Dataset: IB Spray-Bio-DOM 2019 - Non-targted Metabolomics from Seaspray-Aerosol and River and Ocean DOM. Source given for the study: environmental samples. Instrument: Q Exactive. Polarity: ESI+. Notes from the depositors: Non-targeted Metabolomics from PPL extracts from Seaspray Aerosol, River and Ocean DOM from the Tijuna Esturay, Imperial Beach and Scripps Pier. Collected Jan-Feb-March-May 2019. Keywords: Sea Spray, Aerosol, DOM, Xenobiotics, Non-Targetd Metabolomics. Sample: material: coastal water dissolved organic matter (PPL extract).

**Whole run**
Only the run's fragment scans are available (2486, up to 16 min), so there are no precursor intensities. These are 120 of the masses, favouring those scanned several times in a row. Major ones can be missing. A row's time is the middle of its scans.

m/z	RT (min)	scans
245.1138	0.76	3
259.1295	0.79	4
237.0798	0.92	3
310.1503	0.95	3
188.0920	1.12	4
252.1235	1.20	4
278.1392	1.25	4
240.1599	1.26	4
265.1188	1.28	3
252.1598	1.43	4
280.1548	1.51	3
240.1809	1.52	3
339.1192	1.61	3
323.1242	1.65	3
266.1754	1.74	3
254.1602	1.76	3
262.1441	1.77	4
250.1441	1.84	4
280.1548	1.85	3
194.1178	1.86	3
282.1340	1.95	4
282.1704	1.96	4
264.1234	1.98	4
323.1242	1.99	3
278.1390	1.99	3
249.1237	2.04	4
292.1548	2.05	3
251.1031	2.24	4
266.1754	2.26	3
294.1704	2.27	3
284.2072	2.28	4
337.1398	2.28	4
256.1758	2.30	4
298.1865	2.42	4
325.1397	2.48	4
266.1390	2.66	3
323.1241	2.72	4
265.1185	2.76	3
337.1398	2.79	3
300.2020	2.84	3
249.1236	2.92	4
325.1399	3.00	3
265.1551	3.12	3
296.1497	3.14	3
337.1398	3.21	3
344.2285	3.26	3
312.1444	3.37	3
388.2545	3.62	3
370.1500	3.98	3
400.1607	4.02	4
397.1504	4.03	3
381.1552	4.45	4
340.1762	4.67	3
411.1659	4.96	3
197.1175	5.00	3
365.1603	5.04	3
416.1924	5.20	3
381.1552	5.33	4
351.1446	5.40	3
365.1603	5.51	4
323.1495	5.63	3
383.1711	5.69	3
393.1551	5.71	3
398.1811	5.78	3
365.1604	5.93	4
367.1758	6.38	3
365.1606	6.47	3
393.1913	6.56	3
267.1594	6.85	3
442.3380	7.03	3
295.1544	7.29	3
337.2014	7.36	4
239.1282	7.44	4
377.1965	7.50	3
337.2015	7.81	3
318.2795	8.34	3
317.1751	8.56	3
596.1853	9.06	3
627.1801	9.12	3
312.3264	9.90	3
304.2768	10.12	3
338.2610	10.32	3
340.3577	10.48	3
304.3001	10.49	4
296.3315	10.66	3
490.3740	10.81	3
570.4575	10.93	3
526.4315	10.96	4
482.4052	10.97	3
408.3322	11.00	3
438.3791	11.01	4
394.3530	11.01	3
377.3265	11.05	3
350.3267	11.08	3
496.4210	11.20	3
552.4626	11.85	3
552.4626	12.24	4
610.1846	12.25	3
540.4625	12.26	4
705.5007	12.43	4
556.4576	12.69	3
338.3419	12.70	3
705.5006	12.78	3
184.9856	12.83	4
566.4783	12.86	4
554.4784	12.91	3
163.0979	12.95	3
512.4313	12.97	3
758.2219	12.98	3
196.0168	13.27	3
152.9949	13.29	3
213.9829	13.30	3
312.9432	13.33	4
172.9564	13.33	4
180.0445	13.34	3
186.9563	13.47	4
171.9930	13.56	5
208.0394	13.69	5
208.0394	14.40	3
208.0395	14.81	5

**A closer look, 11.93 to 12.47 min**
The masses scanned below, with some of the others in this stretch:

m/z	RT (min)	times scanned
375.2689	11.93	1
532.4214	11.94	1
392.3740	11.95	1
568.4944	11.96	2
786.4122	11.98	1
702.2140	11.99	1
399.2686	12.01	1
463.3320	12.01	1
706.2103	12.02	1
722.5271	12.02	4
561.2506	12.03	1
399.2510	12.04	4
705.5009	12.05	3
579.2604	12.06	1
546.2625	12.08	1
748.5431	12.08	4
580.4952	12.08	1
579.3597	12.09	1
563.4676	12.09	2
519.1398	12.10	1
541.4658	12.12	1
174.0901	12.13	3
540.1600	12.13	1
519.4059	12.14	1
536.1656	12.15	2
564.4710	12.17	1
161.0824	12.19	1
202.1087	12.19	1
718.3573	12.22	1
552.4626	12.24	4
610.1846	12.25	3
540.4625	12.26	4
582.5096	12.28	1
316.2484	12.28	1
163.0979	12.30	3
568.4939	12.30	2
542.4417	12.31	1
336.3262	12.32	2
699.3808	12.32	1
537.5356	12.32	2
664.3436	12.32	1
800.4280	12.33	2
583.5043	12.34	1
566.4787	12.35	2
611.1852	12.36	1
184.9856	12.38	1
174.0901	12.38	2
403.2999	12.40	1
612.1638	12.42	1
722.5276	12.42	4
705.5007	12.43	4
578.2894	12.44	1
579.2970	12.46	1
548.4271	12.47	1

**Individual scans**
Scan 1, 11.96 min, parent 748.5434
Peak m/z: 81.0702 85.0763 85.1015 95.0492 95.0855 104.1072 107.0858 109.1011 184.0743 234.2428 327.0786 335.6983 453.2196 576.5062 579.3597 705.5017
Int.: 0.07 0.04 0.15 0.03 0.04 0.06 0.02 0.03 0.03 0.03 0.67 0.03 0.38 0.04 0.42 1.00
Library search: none. Formula candidates: C47H75NO4P+ 0.13. By mass alone: 104.1072 C5H14NO+, 85.1015 C6H13+, 81.0702 C6H9+.

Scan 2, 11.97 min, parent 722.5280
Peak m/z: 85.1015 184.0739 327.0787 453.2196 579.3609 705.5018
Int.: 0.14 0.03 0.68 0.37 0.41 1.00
Ion formula probably C45H73NO4P+. Estimated probability 0.51.
Peak formulas, by exact mass: 85.1015 C6H13+; 327.0787 C18H16O4P+; 453.2196 C27H34O4P+; 579.3609 C36H52O4P+; 705.5018 C45H70O4P+
Structure candidates for C45H69O4P [M+NH4]+, most likely first: 20% tris(4-nonylphenyl) phosphate, CCCCCCCCCc1ccc(OP(=O)(Oc2ccc(CCCCCCCCC)cc2)Oc2ccc(CCCCCCCCC)cc2)cc1; 5% tris(2-nonylphenyl) phosphate, CCCCCCCCCc1ccccc1OP(=O)(Oc1ccccc1CCCCCCCCC)Oc1ccccc1CCCCCCCCC; 3% (3-nonylphenyl) bis(4-nonylphenyl) phosphate, CCCCCCCCCc1ccc(OP(=O)(Oc2ccc(CCCCCCCCC)cc2)Oc2cccc(CCCCCCCCC)c2)cc1; 3% CC(C)CCCCCCc1ccc(OP(=O)(Oc2ccc(CCCCCCC(C)C)cc2)Oc2ccc(CCCCCCC(C)C)cc2)cc1 (in silico); 69% not listed

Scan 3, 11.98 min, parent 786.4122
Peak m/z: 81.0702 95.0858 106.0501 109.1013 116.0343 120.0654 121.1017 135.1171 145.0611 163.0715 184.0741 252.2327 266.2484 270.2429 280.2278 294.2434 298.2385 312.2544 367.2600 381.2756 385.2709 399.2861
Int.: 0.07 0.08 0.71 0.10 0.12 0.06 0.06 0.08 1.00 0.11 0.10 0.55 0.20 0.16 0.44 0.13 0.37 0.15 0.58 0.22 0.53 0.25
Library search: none. No formula scored well. By mass alone: 145.0611 C5H9N2O3+, 135.1171 C10H15+, 121.1017 C9H13+, 120.0654 C4H10NO3+, 116.0343 C4H6NO3+, 109.1013 C8H13+, 106.0501 C3H8NO3+, 95.0858 C7H11+, 81.0702 C6H9+.

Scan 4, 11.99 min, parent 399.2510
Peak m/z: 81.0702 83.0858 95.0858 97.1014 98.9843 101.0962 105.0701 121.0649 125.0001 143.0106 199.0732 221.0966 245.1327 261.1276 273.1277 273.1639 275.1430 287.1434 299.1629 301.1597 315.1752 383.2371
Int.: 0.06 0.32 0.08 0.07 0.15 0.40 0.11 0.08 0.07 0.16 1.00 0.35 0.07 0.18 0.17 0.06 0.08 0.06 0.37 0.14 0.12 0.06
[M+H]+ of C18H39O7P; best candidate, uncertain: Tri(butoxyethyl)phosphate, CCCCOCCOP(=O)(OCCOCCCC)OCCOCCCC. Estimated probability 0.62. Class: Organic phosphoric acids and derivatives.
Peak formulas, by exact mass: 81.0702 C6H9+; 83.0858 C6H11+; 95.0858 C7H11+; 97.1014 C7H13+; 98.9843 H4O4P+; 101.0962 C6H13O+; 105.0701 C8H9+; 121.0649 C8H9O+; 125.0001 C2H6O4P+; 143.0106 C2H8O5P+; 199.0732 C6H16O5P+; 299.1629 C12H28O6P+
Structure candidates for C18H39O7P [M+H]+, most likely first: 62% Tri(butoxyethyl)phosphate, CCCCOCCOP(=O)(OCCOCCCC)OCCOCCCC; 5% tris(3-hydroxyhexyl) phosphate, CCCC(O)CCOP(=O)(OCCC(O)CCC)OCCC(O)CCC; 4% tris[1-(2-methylpropoxy)ethyl] phosphate, CC(C)COC(C)OP(=O)(OC(C)OCC(C)C)OC(C)OCC(C)C; 29% not listed

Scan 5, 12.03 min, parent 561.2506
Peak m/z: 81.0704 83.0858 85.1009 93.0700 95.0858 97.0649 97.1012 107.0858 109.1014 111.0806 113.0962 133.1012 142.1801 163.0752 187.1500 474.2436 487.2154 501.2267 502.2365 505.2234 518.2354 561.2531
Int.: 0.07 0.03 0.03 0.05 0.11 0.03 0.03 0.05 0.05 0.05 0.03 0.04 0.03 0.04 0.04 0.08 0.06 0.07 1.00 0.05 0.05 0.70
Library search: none. No formula scored well. By mass alone: 95.0858 C7H11+, 81.0704 C6H9+.

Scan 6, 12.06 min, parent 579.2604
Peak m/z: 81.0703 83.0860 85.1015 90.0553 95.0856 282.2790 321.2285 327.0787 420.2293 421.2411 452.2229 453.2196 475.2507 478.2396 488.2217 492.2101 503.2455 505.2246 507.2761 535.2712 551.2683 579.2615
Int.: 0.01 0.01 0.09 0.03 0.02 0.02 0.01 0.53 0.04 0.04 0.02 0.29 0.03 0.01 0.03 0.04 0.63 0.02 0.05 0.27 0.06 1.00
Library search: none. No formula scored well. Precursor loses CO2 to 535.2712. By mass alone: 85.1015 C6H13+.

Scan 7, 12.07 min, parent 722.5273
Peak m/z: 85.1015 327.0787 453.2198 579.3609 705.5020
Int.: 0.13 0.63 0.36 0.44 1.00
Ion formula probably C45H73NO4P+. Estimated probability 0.51.
Peak formulas, by exact mass: 85.1015 C6H13+; 327.0787 C18H16O4P+; 453.2198 C27H34O4P+; 579.3609 C36H52O4P+; 705.5020 C45H70O4P+
Structure candidates for C45H69O4P [M+NH4]+, most likely first: 20% tris(4-nonylphenyl) phosphate, CCCCCCCCCc1ccc(OP(=O)(Oc2ccc(CCCCCCCCC)cc2)Oc2ccc(CCCCCCCCC)cc2)cc1; 5% tris(2-nonylphenyl) phosphate, CCCCCCCCCc1ccccc1OP(=O)(Oc1ccccc1CCCCCCCCC)Oc1ccccc1CCCCCCCCC; 3% (3-nonylphenyl) bis(4-nonylphenyl) phosphate, CCCCCCCCCc1ccc(OP(=O)(Oc2ccc(CCCCCCCCC)cc2)Oc2cccc(CCCCCCCCC)c2)cc1; 3% CC(C)CCCCCCc1ccc(OP(=O)(Oc2ccc(CCCCCCC(C)C)cc2)Oc2ccc(CCCCCCC(C)C)cc2)cc1 (in silico); 69% not listed

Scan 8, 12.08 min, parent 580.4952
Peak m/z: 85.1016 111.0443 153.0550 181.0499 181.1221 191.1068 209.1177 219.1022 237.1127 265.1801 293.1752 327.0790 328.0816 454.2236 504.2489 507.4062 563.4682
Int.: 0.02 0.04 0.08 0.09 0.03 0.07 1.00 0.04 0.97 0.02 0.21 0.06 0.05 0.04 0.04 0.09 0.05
Likely formula C35H62O5 ([M+NH4]+, ion C35H66NO5+). Estimated probability 0.86.
Peak formulas, by exact mass: 111.0443 C6H7O2+; 153.0550 C8H9O3+; 181.0499 C9H9O4+; 191.1068 C12H15O2+; 209.1177 C12H17O3+; 237.1127 C13H17O4+; 293.1752 C17H25O4+; 507.4062 C31H55O5+; 563.4682 C35H63O5+

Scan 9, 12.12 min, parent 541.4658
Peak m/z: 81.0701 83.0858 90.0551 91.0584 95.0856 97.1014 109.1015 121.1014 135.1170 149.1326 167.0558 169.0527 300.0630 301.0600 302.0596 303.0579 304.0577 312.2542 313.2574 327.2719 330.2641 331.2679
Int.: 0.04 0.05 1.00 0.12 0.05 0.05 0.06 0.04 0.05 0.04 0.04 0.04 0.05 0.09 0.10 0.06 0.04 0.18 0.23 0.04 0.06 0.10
Likely formula C32H61NO5 ([M+H]+, ion C32H62NO5+). Estimated probability 0.86. Class: Carboxylic acids and derivatives. The selected precursor is its M+1 isotope peak.

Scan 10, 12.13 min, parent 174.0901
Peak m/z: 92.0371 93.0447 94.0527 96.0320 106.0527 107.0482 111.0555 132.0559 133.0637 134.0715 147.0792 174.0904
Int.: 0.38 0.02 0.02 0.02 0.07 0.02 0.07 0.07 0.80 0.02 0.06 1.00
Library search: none. No formula scored well. By mass alone: 132.0559 C7H6N3+.

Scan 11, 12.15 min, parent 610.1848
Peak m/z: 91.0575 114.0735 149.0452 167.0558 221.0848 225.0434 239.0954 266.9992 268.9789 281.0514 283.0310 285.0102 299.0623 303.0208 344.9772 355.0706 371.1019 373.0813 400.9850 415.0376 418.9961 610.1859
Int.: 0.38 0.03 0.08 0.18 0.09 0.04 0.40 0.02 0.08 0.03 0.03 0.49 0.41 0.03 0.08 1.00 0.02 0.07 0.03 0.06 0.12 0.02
Likely siloxane background ion. Estimated probability 0.95.

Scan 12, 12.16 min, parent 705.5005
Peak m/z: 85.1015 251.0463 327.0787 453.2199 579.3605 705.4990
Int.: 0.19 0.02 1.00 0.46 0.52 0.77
Ion formula probably C45H70O4P+. Estimated probability 0.67. Class: Organic phosphoric acids and derivatives.
Peak formulas, by exact mass: 85.1015 C6H13+; 327.0787 C18H16O4P+; 453.2199 C27H34O4P+; 579.3605 C36H52O4P+; 705.4990 C45H70O4P+ precursor
Structure candidates for C45H69O4P [M+H]+, most likely first: 9% tris(2-nonylphenyl) phosphate, CCCCCCCCCc1ccccc1OP(=O)(Oc1ccccc1CCCCCCCCC)Oc1ccccc1CCCCCCCCC; 7% tris[2-(7-methyloctyl)phenyl] phosphate, CC(C)CCCCCCc1ccccc1OP(=O)(Oc1ccccc1CCCCCCC(C)C)Oc1ccccc1CCCCCCC(C)C; 7% tris(4-nonylphenyl) phosphate, CCCCCCCCCc1ccc(OP(=O)(Oc2ccc(CCCCCCCCC)cc2)Oc2ccc(CCCCCCCCC)cc2)cc1; 4% CCCCCCC(C)(C)c1ccc(OP(=O)(Oc2ccc(C(C)(C)CCCCCC)cc2)Oc2ccc(C(C)(C)CCCCCC)cc2)cc1 (in silico); 73% not listed

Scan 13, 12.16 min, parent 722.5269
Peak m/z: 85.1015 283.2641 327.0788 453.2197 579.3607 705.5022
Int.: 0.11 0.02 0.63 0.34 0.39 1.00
Ion formula probably C45H73NO4P+. Estimated probability 0.51.
Peak formulas, by exact mass: 85.1015 C6H13+; 327.0788 C18H16O4P+; 453.2197 C27H34O4P+; 579.3607 C36H52O4P+; 705.5022 C45H70O4P+
Structure candidates for C45H69O4P [M+NH4]+, most likely first: 20% tris(4-nonylphenyl) phosphate, CCCCCCCCCc1ccc(OP(=O)(Oc2ccc(CCCCCCCCC)cc2)Oc2ccc(CCCCCCCCC)cc2)cc1; 5% tris(2-nonylphenyl) phosphate, CCCCCCCCCc1ccccc1OP(=O)(Oc1ccccc1CCCCCCCCC)Oc1ccccc1CCCCCCCCC; 3% (3-nonylphenyl) bis(4-nonylphenyl) phosphate, CCCCCCCCCc1ccc(OP(=O)(Oc2ccc(CCCCCCCCC)cc2)Oc2cccc(CCCCCCCCC)c2)cc1; 3% CC(C)CCCCCCc1ccc(OP(=O)(Oc2ccc(CCCCCCC(C)C)cc2)Oc2ccc(CCCCCCC(C)C)cc2)cc1 (in silico); 69% not listed

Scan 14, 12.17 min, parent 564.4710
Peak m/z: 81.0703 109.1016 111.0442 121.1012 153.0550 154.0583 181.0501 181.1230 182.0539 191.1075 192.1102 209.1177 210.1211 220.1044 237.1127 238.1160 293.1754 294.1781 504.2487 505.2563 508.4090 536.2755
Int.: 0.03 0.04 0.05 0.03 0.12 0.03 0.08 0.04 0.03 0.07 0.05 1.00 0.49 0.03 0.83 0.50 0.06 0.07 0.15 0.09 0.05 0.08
Likely formula C35H62O5 ([M+H]+, ion C35H63O5+). The selected precursor is its M+1 isotope peak. Estimated probability 0.85.

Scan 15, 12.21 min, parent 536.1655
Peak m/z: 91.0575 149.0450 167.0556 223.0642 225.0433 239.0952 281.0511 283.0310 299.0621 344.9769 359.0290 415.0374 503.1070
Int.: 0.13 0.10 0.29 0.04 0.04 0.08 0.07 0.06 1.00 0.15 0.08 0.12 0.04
Likely siloxane background ion. Estimated probability 0.95.

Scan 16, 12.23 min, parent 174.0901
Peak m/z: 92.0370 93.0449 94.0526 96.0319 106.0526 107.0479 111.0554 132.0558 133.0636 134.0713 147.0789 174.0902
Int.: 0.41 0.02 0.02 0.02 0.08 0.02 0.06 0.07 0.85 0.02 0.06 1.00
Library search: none. No formula scored well. By mass alone: 132.0558 C7H6N3+.

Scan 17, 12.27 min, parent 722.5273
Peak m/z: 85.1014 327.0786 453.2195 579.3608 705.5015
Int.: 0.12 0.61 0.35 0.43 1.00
Ion formula probably C45H73NO4P+. Estimated probability 0.51.
Peak formulas, by exact mass: 85.1014 C6H13+; 327.0786 C18H16O4P+; 453.2195 C27H34O4P+; 579.3608 C36H52O4P+; 705.5015 C45H70O4P+
Structure candidates for C45H69O4P [M+NH4]+, most likely first: 20% tris(4-nonylphenyl) phosphate, CCCCCCCCCc1ccc(OP(=O)(Oc2ccc(CCCCCCCCC)cc2)Oc2ccc(CCCCCCCCC)cc2)cc1; 5% tris(2-nonylphenyl) phosphate, CCCCCCCCCc1ccccc1OP(=O)(Oc1ccccc1CCCCCCCCC)Oc1ccccc1CCCCCCCCC; 3% (3-nonylphenyl) bis(4-nonylphenyl) phosphate, CCCCCCCCCc1ccc(OP(=O)(Oc2ccc(CCCCCCCCC)cc2)Oc2cccc(CCCCCCCCC)c2)cc1; 3% CC(C)CCCCCCc1ccc(OP(=O)(Oc2ccc(CCCCCCC(C)C)cc2)Oc2ccc(CCCCCCC(C)C)cc2)cc1 (in silico); 69% not listed

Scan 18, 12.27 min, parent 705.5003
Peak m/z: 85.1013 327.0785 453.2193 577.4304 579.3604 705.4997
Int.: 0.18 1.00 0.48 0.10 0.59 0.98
Ion formula probably C45H70O4P+. Estimated probability 0.67. Class: Organic phosphoric acids and derivatives.
Peak formulas, by exact mass: 85.1013 C6H13+; 327.0785 C18H16O4P+; 453.2193 C27H34O4P+; 579.3604 C36H52O4P+; 705.4997 C45H70O4P+ precursor
Structure candidates for C45H69O4P [M+H]+, most likely first: 9% tris(2-nonylphenyl) phosphate, CCCCCCCCCc1ccccc1OP(=O)(Oc1ccccc1CCCCCCCCC)Oc1ccccc1CCCCCCCCC; 7% tris[2-(7-methyloctyl)phenyl] phosphate, CC(C)CCCCCCc1ccccc1OP(=O)(Oc1ccccc1CCCCCCC(C)C)Oc1ccccc1CCCCCCC(C)C; 7% tris(4-nonylphenyl) phosphate, CCCCCCCCCc1ccc(OP(=O)(Oc2ccc(CCCCCCCCC)cc2)Oc2ccc(CCCCCCCCC)cc2)cc1; 4% CCCCCCC(C)(C)c1ccc(OP(=O)(Oc2ccc(C(C)(C)CCCCCC)cc2)Oc2ccc(C(C)(C)CCCCCC)cc2)cc1 (in silico); 73% not listed

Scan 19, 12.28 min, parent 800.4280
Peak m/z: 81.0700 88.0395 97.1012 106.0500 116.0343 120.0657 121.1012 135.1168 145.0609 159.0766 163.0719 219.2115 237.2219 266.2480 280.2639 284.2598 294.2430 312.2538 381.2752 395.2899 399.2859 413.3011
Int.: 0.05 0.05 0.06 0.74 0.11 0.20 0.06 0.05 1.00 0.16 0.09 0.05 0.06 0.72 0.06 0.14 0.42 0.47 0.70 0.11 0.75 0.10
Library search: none. No formula scored well. By mass alone: 159.0766 C6H11N2O3+, 145.0609 C5H9N2O3+, 121.1012 C9H13+, 120.0657 C4H10NO3+, 116.0343 C4H6NO3+, 106.0500 C3H8NO3+, 97.1012 C7H13+, 81.0700 C6H9+.

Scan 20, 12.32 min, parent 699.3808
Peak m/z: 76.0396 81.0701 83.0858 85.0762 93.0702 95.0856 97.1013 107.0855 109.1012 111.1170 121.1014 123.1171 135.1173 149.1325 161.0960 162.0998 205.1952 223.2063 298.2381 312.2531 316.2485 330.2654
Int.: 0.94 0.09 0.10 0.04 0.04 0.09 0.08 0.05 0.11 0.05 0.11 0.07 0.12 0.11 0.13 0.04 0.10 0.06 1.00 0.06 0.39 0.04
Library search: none. Formula candidates: C45H51N2O5+ 0.15. By mass alone: 149.1325 C11H17+, 135.1173 C10H15+, 123.1171 C9H15+, 121.1014 C9H13+, 109.1012 C8H13+, 97.1013 C7H13+, 95.0856 C7H11+, 83.0858 C6H11+, 81.0701 C6H9+, 76.0396 C2H6NO2+.

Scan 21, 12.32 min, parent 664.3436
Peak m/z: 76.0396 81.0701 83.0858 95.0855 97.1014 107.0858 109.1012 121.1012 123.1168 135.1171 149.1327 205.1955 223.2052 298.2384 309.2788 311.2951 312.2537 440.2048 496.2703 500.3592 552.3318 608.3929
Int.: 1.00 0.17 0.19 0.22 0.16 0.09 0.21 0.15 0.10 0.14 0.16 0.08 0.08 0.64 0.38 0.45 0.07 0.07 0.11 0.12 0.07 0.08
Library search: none. No formula scored well. By mass alone: 149.1327 C11H17+, 135.1171 C10H15+, 123.1168 C9H15+, 121.1012 C9H13+, 109.1012 C8H13+, 107.0858 C8H11+, 97.1014 C7H13+, 95.0855 C7H11+, 83.0858 C6H11+, 81.0701 C6H9+, 76.0396 C2H6NO2+.

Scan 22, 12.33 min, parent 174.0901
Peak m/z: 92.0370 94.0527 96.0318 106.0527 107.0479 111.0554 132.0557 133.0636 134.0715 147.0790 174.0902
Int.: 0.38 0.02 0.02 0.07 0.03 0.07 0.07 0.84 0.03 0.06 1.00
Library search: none. No formula scored well. By mass alone: 132.0557 C7H6N3+.

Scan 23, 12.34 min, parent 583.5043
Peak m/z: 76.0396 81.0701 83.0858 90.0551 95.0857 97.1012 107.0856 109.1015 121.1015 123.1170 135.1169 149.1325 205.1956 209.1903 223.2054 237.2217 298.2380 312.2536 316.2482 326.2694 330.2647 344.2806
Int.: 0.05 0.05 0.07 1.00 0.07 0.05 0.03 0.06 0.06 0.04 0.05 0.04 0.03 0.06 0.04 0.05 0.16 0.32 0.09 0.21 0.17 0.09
Likely formula C34H63NO5 ([M+NH4]+, ion C34H67N2O5+). Estimated probability 0.83. Class: Carboxylic acids and derivatives.
Peak formulas, by exact mass: 76.0396 C2H6NO2+; 81.0701 C6H9+; 83.0858 C6H11+; 90.0551 C3H8NO2+; 95.0857 C7H11+; 97.1012 C7H13+; 109.1015 C8H13+; 121.1015 C9H13+; 135.1169 C10H15+; 209.1903 C14H25O+; 237.2217 C16H29O+; 298.2380 C17H32NO3+; 312.2536 C18H34NO3+; 316.2482 C17H34NO4+; 326.2694 C19H36NO3+; 330.2647 C18H36NO4+; 344.2806 C19H38NO4+
Structure candidates for C34H63NO5 [M+NH4]+, most likely first: 10% 2-[8-[(Z)-hexadec-9-enoyl]oxyhexadecanoylamino]acetic acid, CCCCCCC=CCCCCCCCC(=O)OC(CCCCCCCC)CCCCCCC(=O)NCC(=O)O; 7% CC(C)CCCCCCCC=CCCC(=O)OC(CCCCCCCCCCCC(C)C)CC(=O)NCC(=O)O; 83% not listed

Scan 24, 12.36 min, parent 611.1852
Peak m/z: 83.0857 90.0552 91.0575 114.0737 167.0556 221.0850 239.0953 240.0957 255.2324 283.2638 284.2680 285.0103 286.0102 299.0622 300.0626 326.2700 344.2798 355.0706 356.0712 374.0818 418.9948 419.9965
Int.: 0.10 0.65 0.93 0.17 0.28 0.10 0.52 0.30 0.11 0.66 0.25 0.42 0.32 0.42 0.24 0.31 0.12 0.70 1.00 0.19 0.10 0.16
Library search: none. No formula scored well. By mass alone: 90.0552 C3H8NO2+, 83.0857 C6H11+.

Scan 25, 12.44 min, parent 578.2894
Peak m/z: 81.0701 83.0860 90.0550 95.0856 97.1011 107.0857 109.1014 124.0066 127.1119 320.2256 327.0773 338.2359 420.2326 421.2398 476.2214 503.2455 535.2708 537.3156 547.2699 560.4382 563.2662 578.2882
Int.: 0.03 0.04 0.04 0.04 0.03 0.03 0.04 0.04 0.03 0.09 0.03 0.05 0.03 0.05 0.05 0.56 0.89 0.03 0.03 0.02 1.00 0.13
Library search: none. Formula candidates: C29H44N3O7S+ 0.17.

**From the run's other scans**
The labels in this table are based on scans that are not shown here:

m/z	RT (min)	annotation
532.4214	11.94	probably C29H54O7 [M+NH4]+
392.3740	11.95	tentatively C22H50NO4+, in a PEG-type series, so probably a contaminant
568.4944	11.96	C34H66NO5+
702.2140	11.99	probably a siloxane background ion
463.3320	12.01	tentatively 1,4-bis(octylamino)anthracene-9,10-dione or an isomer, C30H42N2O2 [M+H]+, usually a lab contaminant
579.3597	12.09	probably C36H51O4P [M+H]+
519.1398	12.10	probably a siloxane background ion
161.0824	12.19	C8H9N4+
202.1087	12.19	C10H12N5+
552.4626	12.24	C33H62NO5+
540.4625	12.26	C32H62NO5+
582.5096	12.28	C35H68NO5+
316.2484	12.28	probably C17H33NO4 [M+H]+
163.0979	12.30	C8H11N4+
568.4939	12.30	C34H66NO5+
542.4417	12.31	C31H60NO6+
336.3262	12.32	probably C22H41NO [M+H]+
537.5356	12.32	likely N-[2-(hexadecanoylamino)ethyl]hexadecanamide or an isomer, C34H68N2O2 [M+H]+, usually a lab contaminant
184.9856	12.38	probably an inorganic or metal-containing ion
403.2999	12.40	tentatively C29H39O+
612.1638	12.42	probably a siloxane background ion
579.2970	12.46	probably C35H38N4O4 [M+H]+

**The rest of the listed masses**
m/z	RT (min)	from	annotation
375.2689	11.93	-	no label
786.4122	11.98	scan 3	no label
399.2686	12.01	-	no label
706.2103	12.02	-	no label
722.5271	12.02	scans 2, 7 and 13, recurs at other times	tentatively C45H73NO4P+ (perhaps background, or a peak's tail)
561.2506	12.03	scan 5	no label
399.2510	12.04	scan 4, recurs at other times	tentatively Tri(butoxyethyl)phosphate, C18H39O7P [M+H]+, usually a lab contaminant (perhaps background, or a peak's tail)
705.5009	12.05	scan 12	tentatively C45H70O4P+
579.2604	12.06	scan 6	no label
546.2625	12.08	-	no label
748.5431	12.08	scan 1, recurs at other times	no label (perhaps background, or a peak's tail)
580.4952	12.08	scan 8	probably C35H62O5 [M+NH4]+
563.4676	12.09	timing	probably [M+H]+ of the molecule that gives 580.4952 (C35H62O5)
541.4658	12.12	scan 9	perhaps an isotope peak of C32H62NO5+
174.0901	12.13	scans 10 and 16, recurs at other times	no label (perhaps background, or a peak's tail)
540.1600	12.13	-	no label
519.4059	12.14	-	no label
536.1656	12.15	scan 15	probably a siloxane background ion
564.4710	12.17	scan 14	perhaps an isotope peak of C35H63O5+
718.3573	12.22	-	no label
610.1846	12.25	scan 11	probably a siloxane background ion
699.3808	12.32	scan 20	no label
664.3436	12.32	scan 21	no label
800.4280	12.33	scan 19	no label
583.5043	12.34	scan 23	probably C34H63NO5 [M+NH4]+
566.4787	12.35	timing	probably [M+H]+ of the molecule that gives 583.5043 (C34H63NO5)
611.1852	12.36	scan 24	no label
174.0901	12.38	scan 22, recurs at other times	no label (perhaps background, or a peak's tail)
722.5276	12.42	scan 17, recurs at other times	tentatively C45H73NO4P+ (perhaps background, or a peak's tail)
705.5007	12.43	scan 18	tentatively C45H70O4P+
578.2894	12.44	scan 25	no label
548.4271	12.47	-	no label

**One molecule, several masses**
- At 12.08 min, 2 masses probably come from one molecule, C35H62O5: 580.4952 [M+NH4]+ and 563.4676 [M+H]+.
- At 12.34 min, 2 masses probably come from one molecule, C34H63NO5: 583.5043 [M+NH4]+ and 566.4787 [M+H]+.